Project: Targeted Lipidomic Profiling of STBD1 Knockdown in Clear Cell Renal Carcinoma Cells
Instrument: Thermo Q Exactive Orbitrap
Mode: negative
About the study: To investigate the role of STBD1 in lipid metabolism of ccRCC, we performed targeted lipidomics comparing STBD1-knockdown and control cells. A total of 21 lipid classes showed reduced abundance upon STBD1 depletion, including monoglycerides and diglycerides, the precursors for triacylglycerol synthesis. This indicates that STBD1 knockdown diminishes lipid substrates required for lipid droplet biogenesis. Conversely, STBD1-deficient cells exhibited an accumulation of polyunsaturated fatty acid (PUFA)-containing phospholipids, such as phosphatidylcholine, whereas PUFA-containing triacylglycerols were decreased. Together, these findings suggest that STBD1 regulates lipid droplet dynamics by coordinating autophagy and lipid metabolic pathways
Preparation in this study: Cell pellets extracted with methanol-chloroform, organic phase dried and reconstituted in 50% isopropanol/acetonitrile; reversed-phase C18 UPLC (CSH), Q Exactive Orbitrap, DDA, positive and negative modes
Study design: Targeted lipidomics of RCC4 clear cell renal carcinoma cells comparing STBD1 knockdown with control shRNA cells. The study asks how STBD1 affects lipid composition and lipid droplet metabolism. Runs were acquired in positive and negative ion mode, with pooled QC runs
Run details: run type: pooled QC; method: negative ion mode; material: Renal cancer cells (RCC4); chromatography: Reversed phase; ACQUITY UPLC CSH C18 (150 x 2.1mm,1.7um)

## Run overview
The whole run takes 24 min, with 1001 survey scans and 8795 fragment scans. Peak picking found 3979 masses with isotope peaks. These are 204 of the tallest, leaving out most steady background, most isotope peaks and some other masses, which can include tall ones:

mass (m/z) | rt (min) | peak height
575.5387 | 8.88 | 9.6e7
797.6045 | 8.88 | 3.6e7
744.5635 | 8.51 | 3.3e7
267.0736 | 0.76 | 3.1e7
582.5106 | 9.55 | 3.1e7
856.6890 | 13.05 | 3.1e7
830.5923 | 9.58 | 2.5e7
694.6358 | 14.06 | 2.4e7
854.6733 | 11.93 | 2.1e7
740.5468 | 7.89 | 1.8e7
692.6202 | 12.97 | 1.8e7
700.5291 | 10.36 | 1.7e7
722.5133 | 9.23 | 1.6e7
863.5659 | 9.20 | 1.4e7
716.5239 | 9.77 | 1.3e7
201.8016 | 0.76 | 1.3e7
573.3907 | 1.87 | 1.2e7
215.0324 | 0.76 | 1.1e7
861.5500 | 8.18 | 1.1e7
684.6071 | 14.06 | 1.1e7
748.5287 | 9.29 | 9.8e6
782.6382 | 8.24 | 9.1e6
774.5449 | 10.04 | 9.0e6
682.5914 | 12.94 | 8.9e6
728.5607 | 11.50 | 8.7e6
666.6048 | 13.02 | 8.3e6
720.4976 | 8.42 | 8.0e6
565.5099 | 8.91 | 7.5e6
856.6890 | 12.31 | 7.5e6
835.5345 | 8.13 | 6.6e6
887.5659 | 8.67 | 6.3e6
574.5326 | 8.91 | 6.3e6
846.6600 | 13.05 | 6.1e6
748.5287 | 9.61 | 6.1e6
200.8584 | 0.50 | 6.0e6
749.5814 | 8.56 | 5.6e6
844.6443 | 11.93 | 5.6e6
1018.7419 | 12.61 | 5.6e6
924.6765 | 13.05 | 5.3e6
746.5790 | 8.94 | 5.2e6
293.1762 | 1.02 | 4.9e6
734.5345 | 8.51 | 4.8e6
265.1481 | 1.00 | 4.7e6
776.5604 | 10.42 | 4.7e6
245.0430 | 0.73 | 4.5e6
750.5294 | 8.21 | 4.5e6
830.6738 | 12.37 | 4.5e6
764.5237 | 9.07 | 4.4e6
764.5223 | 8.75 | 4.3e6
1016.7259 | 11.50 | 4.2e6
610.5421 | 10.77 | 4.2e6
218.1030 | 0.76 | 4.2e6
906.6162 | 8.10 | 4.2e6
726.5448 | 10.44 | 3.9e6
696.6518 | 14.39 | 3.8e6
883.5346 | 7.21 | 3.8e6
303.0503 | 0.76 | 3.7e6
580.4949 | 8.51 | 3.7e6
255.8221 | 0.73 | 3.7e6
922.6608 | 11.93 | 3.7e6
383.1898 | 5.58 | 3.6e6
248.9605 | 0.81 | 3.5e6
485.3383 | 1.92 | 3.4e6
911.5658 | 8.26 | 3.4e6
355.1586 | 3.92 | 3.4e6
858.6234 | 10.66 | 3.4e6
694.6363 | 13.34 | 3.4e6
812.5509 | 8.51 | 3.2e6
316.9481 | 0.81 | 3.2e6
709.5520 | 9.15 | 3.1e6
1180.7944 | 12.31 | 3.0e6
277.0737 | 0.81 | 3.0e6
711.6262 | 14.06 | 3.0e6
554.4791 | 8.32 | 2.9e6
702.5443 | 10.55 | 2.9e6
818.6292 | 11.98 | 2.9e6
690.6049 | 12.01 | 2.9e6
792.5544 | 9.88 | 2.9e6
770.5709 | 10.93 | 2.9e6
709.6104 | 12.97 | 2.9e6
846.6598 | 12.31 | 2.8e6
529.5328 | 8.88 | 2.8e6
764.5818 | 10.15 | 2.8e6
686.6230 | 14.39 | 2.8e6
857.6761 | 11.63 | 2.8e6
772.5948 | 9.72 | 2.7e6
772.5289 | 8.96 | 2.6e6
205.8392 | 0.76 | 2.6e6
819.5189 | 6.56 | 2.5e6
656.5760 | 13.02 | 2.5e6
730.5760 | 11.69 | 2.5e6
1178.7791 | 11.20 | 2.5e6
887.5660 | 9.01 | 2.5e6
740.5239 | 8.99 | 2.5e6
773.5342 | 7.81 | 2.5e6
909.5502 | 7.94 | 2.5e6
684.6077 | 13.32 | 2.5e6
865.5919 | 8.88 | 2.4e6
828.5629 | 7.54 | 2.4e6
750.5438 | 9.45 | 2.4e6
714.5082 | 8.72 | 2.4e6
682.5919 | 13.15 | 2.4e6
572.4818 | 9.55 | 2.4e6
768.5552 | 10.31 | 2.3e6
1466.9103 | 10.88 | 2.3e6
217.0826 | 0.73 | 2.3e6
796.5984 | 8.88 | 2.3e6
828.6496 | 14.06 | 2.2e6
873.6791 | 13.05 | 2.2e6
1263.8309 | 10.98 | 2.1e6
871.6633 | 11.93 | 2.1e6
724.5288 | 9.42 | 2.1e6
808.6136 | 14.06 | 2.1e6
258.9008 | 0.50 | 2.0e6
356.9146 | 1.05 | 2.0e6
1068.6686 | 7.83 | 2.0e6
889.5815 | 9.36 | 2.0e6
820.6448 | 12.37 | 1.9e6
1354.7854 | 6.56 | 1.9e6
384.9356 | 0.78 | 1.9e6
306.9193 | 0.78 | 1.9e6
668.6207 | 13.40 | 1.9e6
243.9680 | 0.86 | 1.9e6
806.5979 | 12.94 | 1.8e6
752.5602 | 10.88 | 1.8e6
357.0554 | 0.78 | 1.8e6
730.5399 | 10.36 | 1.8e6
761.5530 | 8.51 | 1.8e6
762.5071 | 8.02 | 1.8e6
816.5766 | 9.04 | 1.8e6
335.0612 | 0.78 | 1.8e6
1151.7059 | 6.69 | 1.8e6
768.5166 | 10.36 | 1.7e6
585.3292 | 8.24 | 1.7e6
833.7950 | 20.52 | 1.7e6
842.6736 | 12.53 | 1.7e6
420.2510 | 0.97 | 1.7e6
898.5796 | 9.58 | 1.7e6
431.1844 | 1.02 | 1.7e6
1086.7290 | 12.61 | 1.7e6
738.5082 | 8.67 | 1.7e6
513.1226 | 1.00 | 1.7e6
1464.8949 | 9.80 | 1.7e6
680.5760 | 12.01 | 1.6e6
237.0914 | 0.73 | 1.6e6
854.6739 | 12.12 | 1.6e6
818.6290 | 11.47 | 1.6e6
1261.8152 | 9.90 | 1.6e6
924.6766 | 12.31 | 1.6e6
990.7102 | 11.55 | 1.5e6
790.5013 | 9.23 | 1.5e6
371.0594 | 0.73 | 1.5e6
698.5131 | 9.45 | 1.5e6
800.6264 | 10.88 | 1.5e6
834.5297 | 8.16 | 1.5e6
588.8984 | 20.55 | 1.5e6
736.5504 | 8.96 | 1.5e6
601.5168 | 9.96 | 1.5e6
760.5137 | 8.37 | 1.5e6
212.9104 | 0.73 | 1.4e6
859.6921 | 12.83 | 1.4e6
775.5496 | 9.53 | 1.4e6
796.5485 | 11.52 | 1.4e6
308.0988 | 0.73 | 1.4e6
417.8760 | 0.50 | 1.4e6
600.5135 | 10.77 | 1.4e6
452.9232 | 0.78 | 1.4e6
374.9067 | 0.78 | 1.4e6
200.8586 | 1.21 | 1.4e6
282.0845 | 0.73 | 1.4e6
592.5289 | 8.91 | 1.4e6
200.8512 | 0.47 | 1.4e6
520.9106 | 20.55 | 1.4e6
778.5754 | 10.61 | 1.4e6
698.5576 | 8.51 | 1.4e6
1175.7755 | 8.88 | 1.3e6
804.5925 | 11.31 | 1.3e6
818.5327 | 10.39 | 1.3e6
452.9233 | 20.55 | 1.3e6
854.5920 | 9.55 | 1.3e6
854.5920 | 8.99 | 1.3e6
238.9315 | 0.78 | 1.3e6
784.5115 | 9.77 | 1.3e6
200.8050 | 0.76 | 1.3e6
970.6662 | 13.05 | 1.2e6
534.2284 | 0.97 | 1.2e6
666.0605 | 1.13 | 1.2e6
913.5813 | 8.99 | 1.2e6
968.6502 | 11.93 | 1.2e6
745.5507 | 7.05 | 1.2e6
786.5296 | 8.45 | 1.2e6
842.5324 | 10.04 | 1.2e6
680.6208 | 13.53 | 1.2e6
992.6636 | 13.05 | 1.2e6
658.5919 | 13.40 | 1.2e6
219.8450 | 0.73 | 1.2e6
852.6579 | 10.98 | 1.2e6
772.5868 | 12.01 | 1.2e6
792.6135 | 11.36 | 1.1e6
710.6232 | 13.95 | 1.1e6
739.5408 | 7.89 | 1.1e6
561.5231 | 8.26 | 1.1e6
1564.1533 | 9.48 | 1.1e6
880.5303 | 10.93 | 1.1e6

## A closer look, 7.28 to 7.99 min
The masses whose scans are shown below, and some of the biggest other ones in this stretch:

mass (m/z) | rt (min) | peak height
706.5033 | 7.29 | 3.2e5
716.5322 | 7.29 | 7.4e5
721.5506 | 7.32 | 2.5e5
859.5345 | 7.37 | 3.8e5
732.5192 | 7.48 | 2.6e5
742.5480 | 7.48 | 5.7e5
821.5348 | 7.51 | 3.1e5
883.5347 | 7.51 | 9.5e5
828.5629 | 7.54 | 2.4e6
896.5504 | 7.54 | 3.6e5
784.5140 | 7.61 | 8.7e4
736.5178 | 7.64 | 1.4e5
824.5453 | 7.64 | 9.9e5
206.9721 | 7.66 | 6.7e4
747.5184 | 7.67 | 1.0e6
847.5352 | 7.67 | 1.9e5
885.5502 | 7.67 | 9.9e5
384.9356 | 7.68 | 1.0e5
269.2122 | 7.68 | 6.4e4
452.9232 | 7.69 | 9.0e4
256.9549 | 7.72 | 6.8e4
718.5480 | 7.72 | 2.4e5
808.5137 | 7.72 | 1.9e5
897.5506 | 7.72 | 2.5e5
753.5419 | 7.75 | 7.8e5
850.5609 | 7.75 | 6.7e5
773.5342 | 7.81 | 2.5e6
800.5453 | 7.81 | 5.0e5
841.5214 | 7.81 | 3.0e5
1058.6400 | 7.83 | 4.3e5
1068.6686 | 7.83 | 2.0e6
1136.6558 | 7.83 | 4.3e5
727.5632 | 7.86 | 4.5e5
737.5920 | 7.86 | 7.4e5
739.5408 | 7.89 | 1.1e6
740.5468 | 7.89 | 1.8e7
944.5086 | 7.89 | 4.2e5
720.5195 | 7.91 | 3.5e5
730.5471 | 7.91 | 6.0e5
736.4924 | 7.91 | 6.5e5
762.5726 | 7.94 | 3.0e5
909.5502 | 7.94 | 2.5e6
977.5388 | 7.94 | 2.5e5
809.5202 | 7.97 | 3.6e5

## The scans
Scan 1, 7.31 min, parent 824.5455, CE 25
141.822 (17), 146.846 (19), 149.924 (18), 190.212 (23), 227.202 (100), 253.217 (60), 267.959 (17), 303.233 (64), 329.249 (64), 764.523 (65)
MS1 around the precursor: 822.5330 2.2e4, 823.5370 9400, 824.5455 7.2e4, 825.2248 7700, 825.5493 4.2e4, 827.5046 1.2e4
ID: Lipid: PC 36:5 (C44H78NO8P, [M+HCOO]-). Only the total of carbons and double bonds is known.
Peak formulas, by exact mass: m/z 227.202 C14H27O2-; m/z 253.217 C16H29O2-; m/z 303.233 C20H31O2-; m/z 329.249 C22H33O2-; m/z 764.523 C43H75NO8P- loss of C2H4O2

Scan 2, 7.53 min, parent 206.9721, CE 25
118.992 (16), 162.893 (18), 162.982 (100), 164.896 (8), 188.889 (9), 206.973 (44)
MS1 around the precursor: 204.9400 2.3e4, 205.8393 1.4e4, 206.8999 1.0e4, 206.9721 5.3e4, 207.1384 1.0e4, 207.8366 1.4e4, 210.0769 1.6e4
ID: Likely inorganic or metal-containing ion. Estimated probability 0.80.

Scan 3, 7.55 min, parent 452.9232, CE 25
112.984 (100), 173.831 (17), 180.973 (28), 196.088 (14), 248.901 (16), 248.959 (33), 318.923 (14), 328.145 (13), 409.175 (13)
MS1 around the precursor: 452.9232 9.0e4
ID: Likely inorganic or metal-containing ion. Estimated probability 0.80.

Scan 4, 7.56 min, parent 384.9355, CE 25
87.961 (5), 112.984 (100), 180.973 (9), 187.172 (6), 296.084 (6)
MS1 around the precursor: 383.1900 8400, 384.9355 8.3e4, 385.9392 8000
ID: Likely inorganic or metal-containing ion. Estimated probability 0.65.

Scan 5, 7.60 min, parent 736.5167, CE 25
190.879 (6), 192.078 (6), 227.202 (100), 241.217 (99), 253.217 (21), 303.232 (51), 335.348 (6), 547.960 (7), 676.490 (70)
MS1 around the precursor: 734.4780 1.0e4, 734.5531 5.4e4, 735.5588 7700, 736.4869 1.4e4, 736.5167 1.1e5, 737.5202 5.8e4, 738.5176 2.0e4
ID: [M+HCOO]- of PC 14:0_15:0, C37H74NO8P (rule-based lipid annotation).
Peak formulas, by exact mass: m/z 227.202 C14H27O2-; m/z 241.217 C15H29O2-; m/z 253.217 C16H29O2-; m/z 303.232 C20H31O2-; m/z 676.490 C36H71NO8P- loss of C2H4O2

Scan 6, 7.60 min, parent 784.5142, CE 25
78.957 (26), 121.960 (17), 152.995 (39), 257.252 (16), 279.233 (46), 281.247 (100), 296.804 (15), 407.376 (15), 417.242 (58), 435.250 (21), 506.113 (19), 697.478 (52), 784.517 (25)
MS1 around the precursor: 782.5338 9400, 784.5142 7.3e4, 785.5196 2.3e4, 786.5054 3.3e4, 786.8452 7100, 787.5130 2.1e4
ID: The fragments point to phosphatidylserine: PS 18:1_18:2, C42H76NO10P, [M-H]-.
Peak formulas, by exact mass: m/z 152.995 C3H6O5P-; m/z 279.233 C18H31O2-; m/z 417.242 C21H38O6P-; m/z 784.517 C42H75NO10P- (precursor)

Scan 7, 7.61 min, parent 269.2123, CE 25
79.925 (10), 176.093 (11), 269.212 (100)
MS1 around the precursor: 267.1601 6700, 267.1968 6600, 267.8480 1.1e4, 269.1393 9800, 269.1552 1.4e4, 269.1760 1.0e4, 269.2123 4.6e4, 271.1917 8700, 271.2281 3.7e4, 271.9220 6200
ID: The ion is C16H29O3-. A better scan would help confirm this.

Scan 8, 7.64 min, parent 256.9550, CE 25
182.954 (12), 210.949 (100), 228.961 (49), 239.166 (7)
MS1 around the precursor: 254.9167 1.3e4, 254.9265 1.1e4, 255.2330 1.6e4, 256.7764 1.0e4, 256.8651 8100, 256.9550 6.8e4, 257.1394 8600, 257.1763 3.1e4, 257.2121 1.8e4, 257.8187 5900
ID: Likely inorganic or metal-containing ion. Estimated probability 0.80. The spectrum may be mixed.

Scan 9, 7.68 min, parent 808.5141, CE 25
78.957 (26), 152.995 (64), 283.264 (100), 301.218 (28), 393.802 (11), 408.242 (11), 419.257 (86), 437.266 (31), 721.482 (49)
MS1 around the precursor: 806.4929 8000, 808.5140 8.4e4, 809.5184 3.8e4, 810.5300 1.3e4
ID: Fragments are those of a phosphatidylserine. Mass fits PS 18:0_20:5, C44H76NO10P, as [M-H]-.
Peak formulas, by exact mass: m/z 152.995 C3H6O5P-; m/z 283.264 C18H35O2-; m/z 301.218 C20H29O2-; m/z 408.242 C23H37O4P-•; m/z 419.257 C21H40O6P-; m/z 437.266 C21H42O7P-; m/z 721.482 C41H70O8P- loss of C3H5NO2

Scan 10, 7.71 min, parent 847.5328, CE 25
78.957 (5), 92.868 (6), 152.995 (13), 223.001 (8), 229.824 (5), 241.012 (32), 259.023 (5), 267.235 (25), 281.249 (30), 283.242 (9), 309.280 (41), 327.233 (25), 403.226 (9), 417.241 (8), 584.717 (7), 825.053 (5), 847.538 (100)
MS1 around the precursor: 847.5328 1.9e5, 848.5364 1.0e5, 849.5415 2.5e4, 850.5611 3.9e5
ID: Likely formula C44H81O13P ([M-H]-, ion C44H80O13P-). Estimated probability 0.97. Class: Glycerophospholipids.
Peak formulas, by exact mass: m/z 152.995 C3H6O5P-; m/z 223.001 C6H8O7P-; m/z 241.012 C6H10O8P-; m/z 281.249 C18H33O2-; m/z 283.242 C21H31-; m/z 309.280 C20H37O2-; m/z 327.233 C22H31O2-; m/z 403.226 C20H36O6P-; m/z 417.241 C21H38O6P-; m/z 847.538 C44H80O13P- (precursor)

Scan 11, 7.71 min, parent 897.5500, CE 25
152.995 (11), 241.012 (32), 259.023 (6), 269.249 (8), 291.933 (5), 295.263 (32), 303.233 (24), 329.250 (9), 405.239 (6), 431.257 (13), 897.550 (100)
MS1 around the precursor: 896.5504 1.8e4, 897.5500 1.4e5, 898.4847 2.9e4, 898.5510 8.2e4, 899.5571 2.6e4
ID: phosphatidylinositol; PI 39:5; C48H83O13P; [M-H]-.
Peak formulas, by exact mass: m/z 152.995 C3H6O5P-; m/z 241.012 C6H10O8P-; m/z 259.023 C6H12O9P-; m/z 269.249 C17H33O2-; m/z 295.263 C19H35O2-; m/z 303.233 C20H31O2-; m/z 431.257 C22H40O6P-; m/z 897.550 C48H82O13P- (precursor)

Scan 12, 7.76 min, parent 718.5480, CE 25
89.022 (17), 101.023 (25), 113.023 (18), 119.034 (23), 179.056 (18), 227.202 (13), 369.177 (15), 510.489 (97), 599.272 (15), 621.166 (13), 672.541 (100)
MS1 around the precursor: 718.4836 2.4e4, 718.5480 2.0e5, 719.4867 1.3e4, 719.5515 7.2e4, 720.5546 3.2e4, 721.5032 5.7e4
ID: The ion is C39H76NO10-. Estimated probability 0.97. Class: Sphingolipids.
Peak formulas, by exact mass: m/z 119.034 C4H7O4-; m/z 179.056 C6H11O6-; m/z 227.202 C14H27O2-; m/z 369.177 C15H29O10-; m/z 510.489 C32H64NO3-; m/z 672.541 C38H74NO8- loss of CH2O2

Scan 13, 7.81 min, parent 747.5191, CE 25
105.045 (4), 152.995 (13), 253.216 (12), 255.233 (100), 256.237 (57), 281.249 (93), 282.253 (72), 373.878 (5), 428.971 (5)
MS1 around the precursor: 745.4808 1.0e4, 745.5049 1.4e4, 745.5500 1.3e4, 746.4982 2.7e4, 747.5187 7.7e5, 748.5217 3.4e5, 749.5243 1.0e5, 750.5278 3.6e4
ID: PG 16:0_18:1, C40H77O10P, [M-H]-; phosphatidylglycerol (or its isomer BMP) by its class-specific fragments.
Peak formulas, by exact mass: m/z 152.995 C3H6O5P-; m/z 253.216 C16H29O2-; m/z 255.233 C16H31O2-; m/z 281.249 C18H33O2-

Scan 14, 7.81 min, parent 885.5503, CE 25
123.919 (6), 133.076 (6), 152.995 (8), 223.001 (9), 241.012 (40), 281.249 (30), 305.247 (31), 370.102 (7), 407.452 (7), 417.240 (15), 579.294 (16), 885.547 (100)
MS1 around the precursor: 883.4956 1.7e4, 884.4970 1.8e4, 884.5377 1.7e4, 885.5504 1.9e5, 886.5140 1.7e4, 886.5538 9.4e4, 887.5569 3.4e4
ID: phosphatidylinositol; PI 18:1_20:3; C47H83O13P; [M-H]-. Chain lengths come from the fragments; sn-positions and double-bond positions are open.
Peak formulas, by exact mass: m/z 152.995 C3H6O5P-; m/z 223.001 C6H8O7P-; m/z 241.012 C6H10O8P-; m/z 281.249 C18H33O2-; m/z 579.294 C27H48O11P-; m/z 885.547 C47H82O13P- (precursor)

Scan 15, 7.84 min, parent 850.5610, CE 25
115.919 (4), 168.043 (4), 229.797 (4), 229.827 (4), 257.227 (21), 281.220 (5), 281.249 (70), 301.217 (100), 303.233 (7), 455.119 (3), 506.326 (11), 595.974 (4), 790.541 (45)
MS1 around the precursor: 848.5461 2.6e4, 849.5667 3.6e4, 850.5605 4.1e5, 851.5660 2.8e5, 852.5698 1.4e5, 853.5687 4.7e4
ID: Fragments are those of a phosphatidylcholine. Mass fits PC 18:1_20:5, C46H80NO8P, as [M+HCOO]-.
Peak formulas, by exact mass: m/z 168.043 C4H11NO4P-; m/z 257.227 C19H29-; m/z 281.249 C18H33O2-; m/z 301.217 C20H29O2-; m/z 303.233 C20H31O2-; m/z 506.326 C25H49NO7P-; m/z 790.541 C45H77NO8P- loss of C2H4O2

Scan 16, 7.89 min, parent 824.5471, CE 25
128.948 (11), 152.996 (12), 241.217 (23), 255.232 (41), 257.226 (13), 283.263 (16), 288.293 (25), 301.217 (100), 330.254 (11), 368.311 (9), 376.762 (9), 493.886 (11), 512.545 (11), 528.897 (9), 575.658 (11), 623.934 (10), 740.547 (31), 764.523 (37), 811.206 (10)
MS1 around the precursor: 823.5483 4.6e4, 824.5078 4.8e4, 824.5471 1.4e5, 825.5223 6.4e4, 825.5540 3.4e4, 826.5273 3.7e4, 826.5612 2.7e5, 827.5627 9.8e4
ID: Fragments are those of a phosphatidylcholine. Mass fits PC 16:0_20:5, C44H78NO8P, as [M+HCOO]-. Double-bond positions are not determined.
Peak formulas, by exact mass: m/z 152.996 C3H6O5P-; m/z 241.217 C15H29O2-; m/z 255.232 C16H31O2-; m/z 283.263 C18H35O2-; m/z 301.217 C20H29O2-; m/z 740.547 C45H74NO7-; m/z 764.523 C43H75NO8P- loss of C2H4O2

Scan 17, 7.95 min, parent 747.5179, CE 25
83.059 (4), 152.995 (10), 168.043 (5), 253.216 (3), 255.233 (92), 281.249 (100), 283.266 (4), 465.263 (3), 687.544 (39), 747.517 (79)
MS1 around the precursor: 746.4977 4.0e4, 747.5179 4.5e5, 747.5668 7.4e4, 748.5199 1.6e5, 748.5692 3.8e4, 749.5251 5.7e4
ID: Level 3: PG 16:0_18:1 | C40H77O10P | [M-H]-.
Peak formulas, by exact mass: m/z 152.995 C3H6O5P-; m/z 255.233 C16H31O2-; m/z 281.249 C18H33O2-; m/z 747.517 C40H76O10P- (precursor)

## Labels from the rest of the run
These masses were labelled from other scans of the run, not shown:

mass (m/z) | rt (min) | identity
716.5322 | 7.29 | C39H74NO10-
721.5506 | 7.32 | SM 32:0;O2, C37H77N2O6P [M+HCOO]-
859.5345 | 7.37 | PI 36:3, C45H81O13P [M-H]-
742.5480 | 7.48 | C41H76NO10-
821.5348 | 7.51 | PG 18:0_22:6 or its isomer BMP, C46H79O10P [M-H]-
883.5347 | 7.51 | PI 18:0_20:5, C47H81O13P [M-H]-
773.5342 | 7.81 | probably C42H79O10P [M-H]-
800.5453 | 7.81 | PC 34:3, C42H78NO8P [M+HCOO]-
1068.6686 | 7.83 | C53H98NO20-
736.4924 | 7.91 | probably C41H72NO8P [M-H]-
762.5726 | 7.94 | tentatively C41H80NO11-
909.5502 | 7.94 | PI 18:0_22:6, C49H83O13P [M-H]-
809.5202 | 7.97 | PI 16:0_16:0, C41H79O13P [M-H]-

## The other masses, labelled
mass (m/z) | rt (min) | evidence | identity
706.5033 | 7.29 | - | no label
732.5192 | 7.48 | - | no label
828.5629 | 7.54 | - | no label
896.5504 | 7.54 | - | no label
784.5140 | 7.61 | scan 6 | PS 18:1_18:2, C42H76NO10P [M-H]-
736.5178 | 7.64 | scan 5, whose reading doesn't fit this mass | no label
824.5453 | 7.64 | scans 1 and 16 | PC 36:5, C44H78NO8P [M+HCOO]-
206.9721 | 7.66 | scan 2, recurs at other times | probably an inorganic or metal-containing ion (perhaps background, or a peak's tail)
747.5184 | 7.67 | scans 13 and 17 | PG 16:0_18:1 or its isomer BMP, C40H77O10P [M-H]-
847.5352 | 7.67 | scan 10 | probably C44H81O13P [M-H]-
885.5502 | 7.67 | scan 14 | PI 18:1_20:3, C47H83O13P [M-H]-
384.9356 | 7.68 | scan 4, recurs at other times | probably an inorganic or metal-containing ion (perhaps background, or a peak's tail)
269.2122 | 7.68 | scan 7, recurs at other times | probably C16H29O3- (perhaps background, or a peak's tail)
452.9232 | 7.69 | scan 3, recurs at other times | probably an inorganic or metal-containing ion (perhaps background, or a peak's tail)
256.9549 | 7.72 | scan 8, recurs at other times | probably an inorganic or metal-containing ion (perhaps background, or a peak's tail)
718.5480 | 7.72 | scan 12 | C39H76NO10-
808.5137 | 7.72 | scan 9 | PS 18:0_20:5, C44H76NO10P [M-H]-
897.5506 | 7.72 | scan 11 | PI 39:5, C48H83O13P [M-H]-
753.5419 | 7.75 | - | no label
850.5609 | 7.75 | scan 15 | PC 18:1_20:5, C46H80NO8P [M+HCOO]-
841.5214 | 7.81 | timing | probably [M-H+HCOONa]- of the molecule that gives 773.5342 (C42H79O10P)
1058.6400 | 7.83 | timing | probably [M+Cl]- of the molecule that gives 1068.6686 (C52H97NO18)
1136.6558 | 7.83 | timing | probably [M+HCOO+HCOONa]- of the molecule that gives 1068.6686 (C52H97NO18)
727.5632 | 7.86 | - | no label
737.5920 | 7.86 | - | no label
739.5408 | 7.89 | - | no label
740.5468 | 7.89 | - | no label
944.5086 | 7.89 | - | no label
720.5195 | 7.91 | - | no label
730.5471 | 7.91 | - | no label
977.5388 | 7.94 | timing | probably [M-H+HCOONa]- of the molecule that gives 909.5502 (PI 18:0_22:6)

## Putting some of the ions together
- At 7.81 min, 2 masses probably come from one molecule, C42H79O10P: 773.5342 [M-H]- and 841.5214 [M-H+HCOONa]-.
- At 7.83 min, 3 masses probably come from one molecule, C52H97NO18: 1068.6686 [M+HCOO]-, 1058.6400 [M+Cl]- and 1136.6558 [M+HCOO+HCOONa]-.
- At 7.94 min, 2 masses probably come from one molecule, PI 18:0_22:6 (C49H83O13P): 909.5502 [M-H]- and 977.5388 [M-H+HCOONa]-.